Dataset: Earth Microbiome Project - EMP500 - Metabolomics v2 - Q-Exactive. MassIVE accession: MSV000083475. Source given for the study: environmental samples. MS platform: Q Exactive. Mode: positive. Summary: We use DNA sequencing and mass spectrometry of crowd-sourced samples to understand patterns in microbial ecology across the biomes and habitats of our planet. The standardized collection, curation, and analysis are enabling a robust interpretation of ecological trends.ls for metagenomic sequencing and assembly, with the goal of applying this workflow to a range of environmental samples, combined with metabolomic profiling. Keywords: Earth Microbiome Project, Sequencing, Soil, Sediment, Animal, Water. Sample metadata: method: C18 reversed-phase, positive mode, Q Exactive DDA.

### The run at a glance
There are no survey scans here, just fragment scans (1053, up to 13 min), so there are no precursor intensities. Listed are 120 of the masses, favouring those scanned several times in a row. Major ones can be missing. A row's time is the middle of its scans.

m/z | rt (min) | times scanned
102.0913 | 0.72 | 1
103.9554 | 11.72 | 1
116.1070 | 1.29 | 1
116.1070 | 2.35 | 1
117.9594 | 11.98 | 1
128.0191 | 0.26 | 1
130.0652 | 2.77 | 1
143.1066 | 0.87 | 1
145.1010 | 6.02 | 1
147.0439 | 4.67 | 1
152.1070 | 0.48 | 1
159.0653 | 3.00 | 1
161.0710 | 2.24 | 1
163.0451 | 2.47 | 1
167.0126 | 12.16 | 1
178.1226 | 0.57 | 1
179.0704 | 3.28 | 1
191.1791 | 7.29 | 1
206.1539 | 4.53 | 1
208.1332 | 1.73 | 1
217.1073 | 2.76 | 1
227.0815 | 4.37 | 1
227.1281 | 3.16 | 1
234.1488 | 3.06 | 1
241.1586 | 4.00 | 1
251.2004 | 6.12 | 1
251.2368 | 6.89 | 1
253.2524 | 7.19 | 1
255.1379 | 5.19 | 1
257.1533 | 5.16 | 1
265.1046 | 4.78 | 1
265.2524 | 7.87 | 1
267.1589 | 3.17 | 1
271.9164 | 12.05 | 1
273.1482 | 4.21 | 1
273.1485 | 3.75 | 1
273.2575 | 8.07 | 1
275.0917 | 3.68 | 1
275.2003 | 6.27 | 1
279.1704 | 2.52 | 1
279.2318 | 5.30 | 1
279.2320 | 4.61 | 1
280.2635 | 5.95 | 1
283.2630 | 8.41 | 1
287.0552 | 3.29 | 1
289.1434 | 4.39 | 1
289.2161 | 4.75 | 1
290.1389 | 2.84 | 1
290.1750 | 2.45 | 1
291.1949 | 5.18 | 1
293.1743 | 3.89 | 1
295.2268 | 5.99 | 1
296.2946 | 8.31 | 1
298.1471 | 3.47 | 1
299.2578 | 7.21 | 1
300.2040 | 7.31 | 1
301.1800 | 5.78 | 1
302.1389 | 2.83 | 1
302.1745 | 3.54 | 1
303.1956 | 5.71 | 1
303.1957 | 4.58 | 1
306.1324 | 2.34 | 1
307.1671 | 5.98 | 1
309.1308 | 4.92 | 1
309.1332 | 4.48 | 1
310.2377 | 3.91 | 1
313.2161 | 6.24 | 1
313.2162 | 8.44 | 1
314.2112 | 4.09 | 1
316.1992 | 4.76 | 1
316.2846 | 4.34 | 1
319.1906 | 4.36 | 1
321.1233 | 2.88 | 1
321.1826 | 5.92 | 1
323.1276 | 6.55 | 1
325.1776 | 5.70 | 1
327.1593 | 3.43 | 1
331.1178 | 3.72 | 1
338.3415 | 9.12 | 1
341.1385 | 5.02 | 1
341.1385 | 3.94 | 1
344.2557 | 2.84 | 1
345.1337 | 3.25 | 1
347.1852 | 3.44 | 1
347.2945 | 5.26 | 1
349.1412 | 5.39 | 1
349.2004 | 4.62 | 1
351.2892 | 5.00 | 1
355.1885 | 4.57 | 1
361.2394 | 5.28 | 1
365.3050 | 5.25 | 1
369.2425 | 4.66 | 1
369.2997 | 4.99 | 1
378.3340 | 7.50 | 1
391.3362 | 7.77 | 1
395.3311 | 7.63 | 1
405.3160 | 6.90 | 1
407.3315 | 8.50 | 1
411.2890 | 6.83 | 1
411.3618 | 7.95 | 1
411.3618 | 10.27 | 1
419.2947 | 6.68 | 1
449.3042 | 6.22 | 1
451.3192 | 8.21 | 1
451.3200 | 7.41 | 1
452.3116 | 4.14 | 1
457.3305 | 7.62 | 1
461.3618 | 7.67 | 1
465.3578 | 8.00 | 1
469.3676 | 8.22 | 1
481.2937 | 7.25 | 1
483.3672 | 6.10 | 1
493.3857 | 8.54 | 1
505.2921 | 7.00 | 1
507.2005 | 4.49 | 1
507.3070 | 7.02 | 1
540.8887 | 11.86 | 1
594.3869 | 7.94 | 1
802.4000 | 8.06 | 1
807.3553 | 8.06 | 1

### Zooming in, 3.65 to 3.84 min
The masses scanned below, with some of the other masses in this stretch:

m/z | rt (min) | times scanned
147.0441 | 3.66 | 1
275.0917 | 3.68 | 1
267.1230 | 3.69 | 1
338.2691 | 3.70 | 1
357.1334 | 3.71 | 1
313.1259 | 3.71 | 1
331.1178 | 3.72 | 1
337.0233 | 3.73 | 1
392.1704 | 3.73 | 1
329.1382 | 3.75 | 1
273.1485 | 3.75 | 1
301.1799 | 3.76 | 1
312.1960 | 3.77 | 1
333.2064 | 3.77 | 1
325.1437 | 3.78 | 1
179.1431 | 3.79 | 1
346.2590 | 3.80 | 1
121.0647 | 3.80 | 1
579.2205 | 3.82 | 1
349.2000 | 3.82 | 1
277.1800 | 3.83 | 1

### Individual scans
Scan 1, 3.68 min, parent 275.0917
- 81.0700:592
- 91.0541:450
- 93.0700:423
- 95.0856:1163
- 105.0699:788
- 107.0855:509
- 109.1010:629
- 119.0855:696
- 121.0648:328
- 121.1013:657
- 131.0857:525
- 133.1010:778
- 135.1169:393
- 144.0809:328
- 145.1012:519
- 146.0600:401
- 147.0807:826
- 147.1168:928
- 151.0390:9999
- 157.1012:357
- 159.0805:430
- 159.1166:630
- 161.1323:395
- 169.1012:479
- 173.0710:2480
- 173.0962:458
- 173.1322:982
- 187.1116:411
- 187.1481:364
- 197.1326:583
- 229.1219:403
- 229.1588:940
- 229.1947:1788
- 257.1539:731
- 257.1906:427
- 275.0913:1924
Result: C15H15O5+; most likely C15H14O5 as [M+H]+. No structure assigned. A better scan would help confirm this. Confidence 0.89.
Fragment ions:
81.0700 C6H9+
91.0541 C7H7+
93.0700 C7H9+
95.0856 C7H11+
105.0699 C8H9+
107.0855 C8H11+
119.0855 C9H11+
147.0807 C10H11O+
151.0390 C8H7O3+
159.0805 C11H11O+
169.1012 C13H13+
173.0962 C12H13O+
187.1116 C13H15O+ (C2O4 lost)
275.0913 C15H15O5+ precursor

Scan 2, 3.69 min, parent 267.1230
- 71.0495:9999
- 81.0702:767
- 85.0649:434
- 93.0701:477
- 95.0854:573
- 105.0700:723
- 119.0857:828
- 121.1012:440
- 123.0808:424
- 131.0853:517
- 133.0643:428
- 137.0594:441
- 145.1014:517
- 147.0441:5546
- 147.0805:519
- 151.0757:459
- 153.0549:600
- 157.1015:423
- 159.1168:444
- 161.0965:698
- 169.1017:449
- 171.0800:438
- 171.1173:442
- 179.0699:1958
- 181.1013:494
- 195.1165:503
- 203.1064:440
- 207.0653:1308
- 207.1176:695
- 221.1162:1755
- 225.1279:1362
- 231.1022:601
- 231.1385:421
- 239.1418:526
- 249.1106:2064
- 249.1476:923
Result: C14H19O5+; most likely C14H18O5 as [M+H]+. No structure assigned. Confidence 0.91.
Fragment ions:
71.0495 C4H7O+
81.0702 C6H9+
85.0649 C5H9O+
93.0701 C7H9+
95.0854 C7H11+
105.0700 C8H9+
119.0857 C9H11+
123.0808 C8H11O+
133.0643 C9H9O+
137.0594 C8H9O2+
147.0441 C9H7O2+
147.0805 C10H11O+
151.0757 C9H11O2+
153.0549 C8H9O3+
157.1015 C12H13+
161.0965 C11H13O+
169.1017 C13H13+
171.0800 C12H11O+
171.1173 C13H15+ (CH4O5 lost)
179.0699 C10H11O3+ (C4H8O2 lost)
203.1064 C13H15O2+ (CH2O2 + H2O lost)
207.0653 C11H11O4+ (C3H8O lost)
221.1162 C13H17O3+ (CH2O2 lost)
231.1022 C14H15O3+ (2 H2O lost)

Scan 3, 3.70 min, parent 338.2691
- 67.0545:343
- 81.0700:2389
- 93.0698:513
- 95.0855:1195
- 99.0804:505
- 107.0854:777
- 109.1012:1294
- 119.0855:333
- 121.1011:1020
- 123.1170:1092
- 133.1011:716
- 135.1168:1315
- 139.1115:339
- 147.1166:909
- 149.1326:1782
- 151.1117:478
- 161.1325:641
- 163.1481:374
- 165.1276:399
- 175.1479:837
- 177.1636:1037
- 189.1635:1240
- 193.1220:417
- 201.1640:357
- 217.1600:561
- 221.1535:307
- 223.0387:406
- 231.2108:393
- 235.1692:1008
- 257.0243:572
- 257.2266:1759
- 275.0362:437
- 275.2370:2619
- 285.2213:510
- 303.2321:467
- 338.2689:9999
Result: C20H36NO3+; most likely C20H32O3 as [M+NH4]+. No structure assigned. Confidence 0.82.
Fragment ions:
67.0545 C5H7+
81.0700 C6H9+
93.0698 C7H9+
95.0855 C7H11+
99.0804 C6H11O+
107.0854 C8H11+
109.1012 C8H13+
119.0855 C9H11+
123.1170 C9H15+
135.1168 C10H15+
139.1115 C9H15O+
149.1326 C11H17+
151.1117 C10H15O+
161.1325 C12H17+
163.1481 C12H19+
165.1276 C11H17O+
175.1479 C13H19+
177.1636 C13H21+
189.1635 C14H21+
193.1220 C12H17O2+
221.1535 C14H21O2+
231.2108 C17H27+
235.1692 C15H23O2+
257.2266 C19H29+
275.2370 C19H31O+ (CH5NO2 lost)
285.2213 C20H29O+ (2 H2O + NH3 lost)
303.2321 C20H31O2+ (H2O + NH3 lost)
338.2689 C20H36NO3+ precursor

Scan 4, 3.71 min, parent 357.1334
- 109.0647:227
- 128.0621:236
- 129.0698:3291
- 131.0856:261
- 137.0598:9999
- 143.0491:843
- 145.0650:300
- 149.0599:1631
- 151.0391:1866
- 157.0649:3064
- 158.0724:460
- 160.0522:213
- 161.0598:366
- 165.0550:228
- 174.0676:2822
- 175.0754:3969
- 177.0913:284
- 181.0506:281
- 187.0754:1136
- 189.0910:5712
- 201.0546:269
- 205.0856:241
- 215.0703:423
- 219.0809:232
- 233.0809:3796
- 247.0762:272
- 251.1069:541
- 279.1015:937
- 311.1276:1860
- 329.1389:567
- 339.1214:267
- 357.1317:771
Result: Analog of Nortrachelogenin (COc1cc(CC2COC(=O)C2(O)Cc2ccc(O)c(OC)c2)ccc1O); mass difference -18.0106, -H2O. Ion formula C20H21O6+. The link is tentative.
Fragment ions:
129.0698 C10H9+
137.0598 C8H9O2+
143.0491 C10H7O+
145.0650 C10H9O+
149.0599 C9H9O2+
157.0649 C11H9O+
174.0676 C11H10O2+•
175.0754 C11H11O2+
187.0754 C12H11O2+
189.0910 C12H13O2+
201.0546 C12H9O3+
215.0703 C13H11O3+
233.0809 C13H13O4+
251.1069 C17H15O2+
279.1015 C18H15O3+ (C2H6O3 lost)
311.1276 C19H19O4+ (CH2O2 lost)
329.1389 C19H21O5+ (CO lost)
357.1317 C20H21O6+ precursor

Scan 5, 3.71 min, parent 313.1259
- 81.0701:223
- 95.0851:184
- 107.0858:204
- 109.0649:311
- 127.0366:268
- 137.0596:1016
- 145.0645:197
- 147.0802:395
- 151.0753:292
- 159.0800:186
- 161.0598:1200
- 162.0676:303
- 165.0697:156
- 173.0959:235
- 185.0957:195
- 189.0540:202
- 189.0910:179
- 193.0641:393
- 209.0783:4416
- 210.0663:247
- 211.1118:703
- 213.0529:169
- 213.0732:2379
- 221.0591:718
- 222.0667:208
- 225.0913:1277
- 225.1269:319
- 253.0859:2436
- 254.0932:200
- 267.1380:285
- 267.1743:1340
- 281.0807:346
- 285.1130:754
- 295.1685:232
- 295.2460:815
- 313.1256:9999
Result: C13H22NaO7+; most likely C13H22O7 as [M+Na]+. No structure assigned. Confidence 0.98.
Candidates for C13H22O7 [M+Na]+, with the chance of each:
COC(=O)CC(C)OC(=O)CC(C)OC(=O)CC(C)O: 39%
not listed: 61%
Fragment ions:
81.0701 C6H9+
95.0851 C7H11+
107.0858 C8H11+
109.0649 C7H9O+
127.0366 C4H8NaO3+
137.0596 C8H9O2+
145.0645 C10H9O+
147.0802 C10H11O+
151.0753 C9H11O2+
159.0800 C11H11O+
161.0598 C10H9O2+
173.0959 C12H13O+
189.0540 C11H9O3+
189.0910 C12H13O2+
209.0783 C9H14NaO4+
213.0732 C8H14NaO5+
313.1256 C13H22NaO7+ precursor

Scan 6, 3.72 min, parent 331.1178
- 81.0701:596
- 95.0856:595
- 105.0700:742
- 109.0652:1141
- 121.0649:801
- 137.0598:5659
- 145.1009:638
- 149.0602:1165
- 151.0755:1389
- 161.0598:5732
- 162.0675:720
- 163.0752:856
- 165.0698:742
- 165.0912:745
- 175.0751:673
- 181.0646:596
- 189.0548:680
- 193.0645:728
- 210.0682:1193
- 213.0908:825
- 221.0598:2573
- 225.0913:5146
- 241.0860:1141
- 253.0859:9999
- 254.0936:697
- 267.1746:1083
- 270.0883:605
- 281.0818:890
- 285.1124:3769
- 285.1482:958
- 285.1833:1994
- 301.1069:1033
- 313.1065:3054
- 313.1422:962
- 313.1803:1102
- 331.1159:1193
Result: C18H19O6+; most likely C18H18O6 as [M+H]+. No structure assigned. Confidence 0.95.
Candidates for C18H18O6 [M+H]+, with the chance of each:
Ficusal, COc1cc(C2Oc3c(OC)cc(C=O)cc3C2CO)ccc1O: 34%
COc1cc(O)cc(C2Oc3c(OC)cc(C=O)cc3C2CO)c1: 5%
3,4-bis(4-hydroxy-3-methoxyphenyl)oxolan-2-one, COc1cc(C2COC(=O)C2c2ccc(O)c(OC)c2)ccc1O: 5%
not listed: 56%
Fragment ions:
81.0701 C6H9+
95.0856 C7H11+
105.0700 C8H9+
109.0652 C7H9O+
121.0649 C8H9O+
137.0598 C8H9O2+
149.0602 C9H9O2+
151.0755 C9H11O2+
161.0598 C10H9O2+
163.0752 C10H11O2+
165.0698 C13H9+
165.0912 C10H13O2+
175.0751 C11H11O2+
181.0646 C13H9O+
189.0548 C11H9O3+
193.0645 C14H9O+
210.0682 C14H10O2+•
213.0908 C14H13O2+
221.0598 C15H9O2+
225.0913 C15H13O2+
241.0860 C15H13O3+ (C3H6O3 lost)
253.0859 C16H13O3+ (C2H6O3 lost)
281.0818 C17H13O4+
285.1124 C17H17O4+ (CH2O2 lost)
301.1069 C17H17O5+ (CH2O lost)
313.1065 C18H17O5+ (H2O lost)
331.1159 C18H19O6+ precursor

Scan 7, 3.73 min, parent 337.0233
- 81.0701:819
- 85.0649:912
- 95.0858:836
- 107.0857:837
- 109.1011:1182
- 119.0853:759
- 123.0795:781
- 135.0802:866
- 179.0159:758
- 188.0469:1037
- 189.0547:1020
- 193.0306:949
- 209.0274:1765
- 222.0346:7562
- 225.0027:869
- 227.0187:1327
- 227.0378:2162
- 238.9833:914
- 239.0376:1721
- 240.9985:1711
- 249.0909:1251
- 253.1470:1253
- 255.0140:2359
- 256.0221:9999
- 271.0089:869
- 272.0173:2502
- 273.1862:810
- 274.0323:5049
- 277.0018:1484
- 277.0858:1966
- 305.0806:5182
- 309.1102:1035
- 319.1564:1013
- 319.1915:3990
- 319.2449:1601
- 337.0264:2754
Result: Reads as calcium adduct ion (CaC13H13O8+). Confidence 0.55.

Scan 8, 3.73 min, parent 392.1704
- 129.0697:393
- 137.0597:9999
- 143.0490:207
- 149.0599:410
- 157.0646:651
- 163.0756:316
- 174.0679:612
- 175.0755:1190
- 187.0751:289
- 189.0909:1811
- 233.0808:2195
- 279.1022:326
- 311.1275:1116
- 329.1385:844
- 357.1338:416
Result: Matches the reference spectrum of Nortrachelogenin. Formula C20H22O7, ion [M+NH4]+, structure COc1cc(CC2COC(=O)C2(O)Cc2ccc(O)c(OC)c2)ccc1O.
Fragment ions:
129.0697 C10H9+
137.0597 C8H9O2+
143.0490 C10H7O+
149.0599 C9H9O2+
157.0646 C11H9O+
163.0756 C10H11O2+
175.0755 C11H11O2+
187.0751 C12H11O2+
189.0909 C12H13O2+
233.0808 C13H13O4+
279.1022 C18H15O3+
311.1275 C19H19O4+
329.1385 C19H21O5+ (CH5NO2 lost)
357.1338 C20H21O6+ (H2O + NH3 lost)

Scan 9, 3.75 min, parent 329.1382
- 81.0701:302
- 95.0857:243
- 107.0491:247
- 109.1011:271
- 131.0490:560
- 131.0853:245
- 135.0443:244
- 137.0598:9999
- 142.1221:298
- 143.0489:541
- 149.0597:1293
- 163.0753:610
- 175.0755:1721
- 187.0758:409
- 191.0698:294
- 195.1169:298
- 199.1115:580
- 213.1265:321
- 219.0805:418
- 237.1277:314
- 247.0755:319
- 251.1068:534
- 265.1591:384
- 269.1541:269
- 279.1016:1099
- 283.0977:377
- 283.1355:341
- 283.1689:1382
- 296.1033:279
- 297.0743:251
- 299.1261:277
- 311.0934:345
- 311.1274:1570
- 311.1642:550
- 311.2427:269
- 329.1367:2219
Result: Composition C19H21O5+; not identified further. Confidence 0.99.
Fragment ions:
131.0490 C9H7O+
137.0598 C8H9O2+
143.0489 C10H7O+
149.0597 C9H9O2+
163.0753 C10H11O2+
175.0755 C11H11O2+
187.0758 C12H11O2+
199.1115 C14H15O+
219.0805 C16H11O+
251.1068 C17H15O2+ (C2H6O3 lost)
279.1016 C18H15O3+
311.1274 C19H19O4+ (H2O lost)
329.1367 C19H21O5+ precursor

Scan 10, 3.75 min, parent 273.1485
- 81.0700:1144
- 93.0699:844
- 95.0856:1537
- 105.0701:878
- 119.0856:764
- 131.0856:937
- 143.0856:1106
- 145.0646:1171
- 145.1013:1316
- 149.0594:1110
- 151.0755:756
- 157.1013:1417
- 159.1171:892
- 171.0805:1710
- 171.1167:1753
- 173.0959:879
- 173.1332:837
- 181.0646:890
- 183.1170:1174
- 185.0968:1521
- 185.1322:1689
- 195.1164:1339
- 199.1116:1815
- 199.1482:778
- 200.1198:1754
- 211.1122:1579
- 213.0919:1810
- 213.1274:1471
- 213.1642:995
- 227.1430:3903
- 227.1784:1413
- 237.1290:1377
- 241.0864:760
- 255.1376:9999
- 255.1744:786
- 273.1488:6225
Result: Composition C17H21O3+; not identified further. Confidence 1.00.
Fragment ions:
81.0700 C6H9+
93.0699 C7H9+
95.0856 C7H11+
105.0701 C8H9+
119.0856 C9H11+
143.0856 C11H11+
145.0646 C10H9O+
149.0594 C9H9O2+
151.0755 C9H11O2+
157.1013 C12H13+
171.0805 C12H11O+
171.1167 C13H15+
173.0959 C12H13O+
173.1332 C13H17+
183.1170 C14H15+ (C3H6O3 lost)
185.0968 C13H13O+ (C4H8O2 lost)
185.1322 C14H17+ (C3H4O3 lost)
195.1164 C15H15+ (C2H6O3 lost)
199.1116 C14H15O+ (C3H6O2 lost)
199.1482 C15H19+ (C2H2O3 lost)
200.1198 C14H16O+•
211.1122 C15H15O+ (C2H6O2 lost)
213.0919 C14H13O2+ (C3H8O lost)
213.1274 C15H17O+ (C2H4O2 lost)
227.1430 C16H19O+ (CH2O2 lost)
255.1376 C17H19O2+ (H2O lost)
273.1488 C17H21O3+ precursor

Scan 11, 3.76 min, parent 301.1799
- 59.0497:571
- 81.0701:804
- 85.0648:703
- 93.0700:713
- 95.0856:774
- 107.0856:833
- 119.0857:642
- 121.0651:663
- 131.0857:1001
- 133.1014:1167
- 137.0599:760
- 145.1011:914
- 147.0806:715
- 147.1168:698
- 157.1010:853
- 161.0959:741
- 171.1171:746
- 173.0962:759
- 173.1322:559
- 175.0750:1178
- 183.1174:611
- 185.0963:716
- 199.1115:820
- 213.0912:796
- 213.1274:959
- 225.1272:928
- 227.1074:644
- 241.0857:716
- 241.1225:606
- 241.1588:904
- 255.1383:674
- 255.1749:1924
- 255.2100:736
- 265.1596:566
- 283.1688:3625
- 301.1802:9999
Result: Composition C19H25O3+; not identified further. Confidence 0.98.
Fragment ions:
59.0497 C3H7O+
81.0701 C6H9+
85.0648 C5H9O+
93.0700 C7H9+
95.0856 C7H11+
107.0856 C8H11+
119.0857 C9H11+
121.0651 C8H9O+
137.0599 C8H9O2+
147.0806 C10H11O+
157.1010 C12H13+
161.0959 C11H13O+
171.1171 C13H15+
173.0962 C12H13O+
173.1322 C13H17+
175.0750 C11H11O2+
183.1174 C14H15+
185.0963 C13H13O+
199.1115 C14H15O+
213.0912 C14H13O2+ (C5H12O lost)
213.1274 C15H17O+ (C4H8O2 lost)
225.1272 C16H17O+ (C3H8O2 lost)
227.1074 C15H15O2+ (C4H10O lost)
241.1225 C16H17O2+ (C3H8O lost)
241.1588 C17H21O+ (C2H4O2 lost)
255.1383 C17H19O2+ (C2H6O lost)
255.1749 C18H23O+ (CH2O2 lost)
265.1596 C19H21O+ (2 H2O lost)
283.1688 C19H23O2+ (H2O lost)
301.1802 C19H25O3+ precursor

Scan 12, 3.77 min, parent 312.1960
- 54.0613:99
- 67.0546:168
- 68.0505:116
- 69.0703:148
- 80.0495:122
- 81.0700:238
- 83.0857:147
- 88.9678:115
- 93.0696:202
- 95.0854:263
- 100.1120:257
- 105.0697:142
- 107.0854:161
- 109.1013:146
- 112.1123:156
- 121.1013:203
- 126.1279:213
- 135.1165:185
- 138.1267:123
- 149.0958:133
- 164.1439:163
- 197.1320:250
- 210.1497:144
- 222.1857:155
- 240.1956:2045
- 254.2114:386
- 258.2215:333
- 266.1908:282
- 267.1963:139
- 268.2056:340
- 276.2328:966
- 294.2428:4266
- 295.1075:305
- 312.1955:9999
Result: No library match. No formula scored well. Fragments with one fitting formula: 100.1120 C6H14N+, 95.0854 C7H11+, 81.0700 C6H9+.

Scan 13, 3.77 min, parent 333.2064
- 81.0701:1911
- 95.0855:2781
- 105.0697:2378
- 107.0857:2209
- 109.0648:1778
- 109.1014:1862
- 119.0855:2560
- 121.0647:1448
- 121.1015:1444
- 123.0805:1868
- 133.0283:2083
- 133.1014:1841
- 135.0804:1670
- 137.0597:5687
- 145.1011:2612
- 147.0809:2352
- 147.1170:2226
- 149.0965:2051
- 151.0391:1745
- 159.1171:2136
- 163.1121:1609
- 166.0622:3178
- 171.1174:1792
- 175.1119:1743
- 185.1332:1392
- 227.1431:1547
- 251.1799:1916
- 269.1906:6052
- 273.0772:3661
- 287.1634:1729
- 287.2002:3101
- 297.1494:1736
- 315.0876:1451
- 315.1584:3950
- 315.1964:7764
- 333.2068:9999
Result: C20H29O4+; most likely C20H28O4 as [M+H]+. No structure assigned. Confidence 0.82.
Candidates for C20H28O4 [M+H]+, with the chance of each:
9-Hydroxy-15-oxokaur-16-en-19-oic acid, C=C1C(=O)C23CCC4C(C)(C(=O)O)CCCC4(C)C2(O)CCC1C3: 7%
CC1CCC2(CO)C(C(=O)O)=CCCC2C1(C)CCc1ccoc1: 5%
C=C1C(=O)C23CCC4C(C)(C(=O)O)CCCC4(C)C2CCC1(O)C3: 4%
C=C1C(=O)C23CCC4C(C)(C(=O)O)CCCC4(C)C2C(O)CC1C3: 4%
not listed: 80%
Fragment ions:
81.0701 C6H9+
95.0855 C7H11+
105.0697 C8H9+
107.0857 C8H11+
109.0648 C7H9O+
109.1014 C8H13+
119.0855 C9H11+
121.0647 C8H9O+
123.0805 C8H11O+
133.0283 C8H5O2+
135.0804 C9H11O+
137.0597 C8H9O2+
147.0809 C10H11O+
149.0965 C10H13O+
151.0391 C8H7O3+
163.1121 C11H15O+
166.0622 C9H10O3+•
171.1174 C13H15+
175.1119 C12H15O+
185.1332 C14H17+
227.1431 C16H19O+
251.1799 C19H23+
269.1906 C19H25O+ (CH2O2 + H2O lost)
287.1634 C18H23O3+ (C2H6O lost)
287.2002 C19H27O2+ (CH2O2 lost)
315.1964 C20H27O3+ (H2O lost)
333.2068 C20H29O4+ precursor

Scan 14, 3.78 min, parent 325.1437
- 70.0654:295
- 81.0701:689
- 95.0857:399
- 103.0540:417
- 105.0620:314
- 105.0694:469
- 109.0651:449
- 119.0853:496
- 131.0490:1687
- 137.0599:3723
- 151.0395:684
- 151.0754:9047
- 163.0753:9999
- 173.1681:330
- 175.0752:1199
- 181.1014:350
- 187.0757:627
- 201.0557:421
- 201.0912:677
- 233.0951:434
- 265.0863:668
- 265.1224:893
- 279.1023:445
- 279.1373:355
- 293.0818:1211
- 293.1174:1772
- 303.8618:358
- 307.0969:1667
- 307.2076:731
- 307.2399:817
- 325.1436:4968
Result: Composition C20H21O4+; not identified further. Confidence 1.00.
Fragment ions:
81.0701 C6H9+
103.0540 C8H7+
105.0694 C8H9+
109.0651 C7H9O+
119.0853 C9H11+
131.0490 C9H7O+
137.0599 C8H9O2+
151.0395 C8H7O3+
151.0754 C9H11O2+
163.0753 C10H11O2+
175.0752 C11H11O2+
187.0757 C12H11O2+
201.0912 C13H13O2+
265.0863 C17H13O3+ (C3H8O lost)
265.1224 C18H17O2+ (C2H4O2 lost)
279.1023 C18H15O3+ (C2H6O lost)
293.1174 C19H17O3+ (CH4O lost)
325.1436 C20H21O4+ precursor

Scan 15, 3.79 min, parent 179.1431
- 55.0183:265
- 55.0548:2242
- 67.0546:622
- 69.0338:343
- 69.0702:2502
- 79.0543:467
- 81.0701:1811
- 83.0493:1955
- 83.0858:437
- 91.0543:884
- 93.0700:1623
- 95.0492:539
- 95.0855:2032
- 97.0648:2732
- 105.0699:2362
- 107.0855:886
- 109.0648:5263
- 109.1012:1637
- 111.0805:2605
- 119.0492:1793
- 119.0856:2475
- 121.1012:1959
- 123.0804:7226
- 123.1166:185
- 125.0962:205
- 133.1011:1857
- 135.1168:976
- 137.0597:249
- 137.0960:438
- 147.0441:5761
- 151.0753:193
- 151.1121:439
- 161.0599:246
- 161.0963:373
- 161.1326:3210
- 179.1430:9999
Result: Composition C12H19O+; not identified further. Confidence 1.00.
Fragment ions:
55.0548 C4H7+
67.0546 C5H7+
69.0338 C4H5O+
69.0702 C5H9+
79.0543 C6H7+
81.0701 C6H9+ (C6H10O lost)
83.0493 C5H7O+ (C7H12 lost)
83.0858 C6H11+ (C6H8O lost)
91.0543 C7H7+ (C5H12O lost)
93.0700 C7H9+ (C5H10O lost)
95.0492 C6H7O+ (C6H12 lost)
95.0855 C7H11+ (C5H8O lost)
97.0648 C6H9O+ (C6H10 lost)
105.0699 C8H9+ (C4H10O lost)
107.0855 C8H11+ (C4H8O lost)
109.0648 C7H9O+ (C5H10 lost)
109.1012 C8H13+ (C4H6O lost)
111.0805 C7H11O+ (C5H8 lost)
119.0856 C9H11+ (C3H8O lost)
123.0804 C8H11O+ (C4H8 lost)
135.1168 C10H15+ (C2H4O lost)
137.0960 C9H13O+ (C3H6 lost)
151.1121 C10H15O+ (C2H4 lost)
161.1326 C12H17+ (H2O lost)
179.1430 C12H19O+ precursor

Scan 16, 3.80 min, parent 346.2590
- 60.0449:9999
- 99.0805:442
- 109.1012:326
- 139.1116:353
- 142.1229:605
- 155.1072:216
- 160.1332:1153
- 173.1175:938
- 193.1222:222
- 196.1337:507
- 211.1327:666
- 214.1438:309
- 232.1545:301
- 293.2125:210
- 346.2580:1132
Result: C18H36NO5+; most likely C18H35NO5 as [M+H]+. No structure assigned. A better scan would help confirm this. Confidence 0.85.
Candidates for C18H35NO5 [M+H]+, with the chance of each:
Broussonetine D, O=C(CCCCO)CCCCCCCCC1NC(CO)C(O)C1O: 6%
Broussonetine C, O=C(CCCO)CCCCCCCCCC1NC(CO)C(O)C1O: 5%
not listed: 89%
Fragment ions:
60.0449 C2H6NO+
99.0805 C6H11O+
142.1229 C8H16NO+
160.1332 C8H18NO2+
173.1175 C9H17O3+
346.2580 C18H36NO5+ precursor

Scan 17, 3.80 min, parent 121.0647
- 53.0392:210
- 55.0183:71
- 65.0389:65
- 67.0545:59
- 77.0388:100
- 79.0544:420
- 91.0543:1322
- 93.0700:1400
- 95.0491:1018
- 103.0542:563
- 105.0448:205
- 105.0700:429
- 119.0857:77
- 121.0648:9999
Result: Composition C8H9O+; not identified further. Confidence 1.00.
Fragment ions:
53.0392 C4H5+ (C4H4O lost)
55.0183 C3H3O+ (C5H6 lost)
65.0389 C5H5+ (C3H4O lost)
67.0545 C5H7+ (C3H2O lost)
77.0388 C6H5+ (C2H4O lost)
79.0544 C6H7+ (C2H2O lost)
91.0543 C7H7+ (CH2O lost)
93.0700 C7H9+ (CO lost)
95.0491 C6H7O+ (C2H2 lost)
103.0542 C8H7+ (H2O lost)
121.0648 C8H9O+ precursor

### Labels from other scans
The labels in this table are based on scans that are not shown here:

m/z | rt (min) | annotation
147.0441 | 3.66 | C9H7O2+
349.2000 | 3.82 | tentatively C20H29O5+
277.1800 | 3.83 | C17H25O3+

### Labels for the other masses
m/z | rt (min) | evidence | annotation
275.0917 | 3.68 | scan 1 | probably C15H14O5 [M+H]+
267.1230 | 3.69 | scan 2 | probably C14H18O5 [M+H]+
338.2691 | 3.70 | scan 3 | probably C20H32O3 [M+NH4]+
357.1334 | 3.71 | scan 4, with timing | probably [M+H-H2O]+ of the molecule that gives 392.1704 (putatively Nortrachelogenin)
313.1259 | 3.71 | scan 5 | probably C13H22O7 [M+Na]+
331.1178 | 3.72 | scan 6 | probably C18H18O6 [M+H]+
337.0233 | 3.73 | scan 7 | probably a calcium adduct ion
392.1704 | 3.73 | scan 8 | putatively Nortrachelogenin, C20H22O7 [M+NH4]+
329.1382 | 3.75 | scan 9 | C19H21O5+
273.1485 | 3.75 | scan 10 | C17H21O3+
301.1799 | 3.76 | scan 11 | C19H25O3+
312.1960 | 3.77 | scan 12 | unassigned
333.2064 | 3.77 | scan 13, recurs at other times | probably C20H28O4 [M+H]+ (perhaps background, or a peak's tail)
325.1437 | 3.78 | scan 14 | C20H21O4+
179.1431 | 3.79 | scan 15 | C12H19O+
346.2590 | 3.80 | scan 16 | probably C18H35NO5 [M+H]+
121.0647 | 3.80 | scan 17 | C8H9O+
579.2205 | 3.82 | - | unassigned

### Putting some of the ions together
- At 3.73 min, 2 masses probably come from one molecule, putatively Nortrachelogenin (C20H22O7): 392.1704 [M+NH4]+ and 357.1334 [M+H-H2O]+.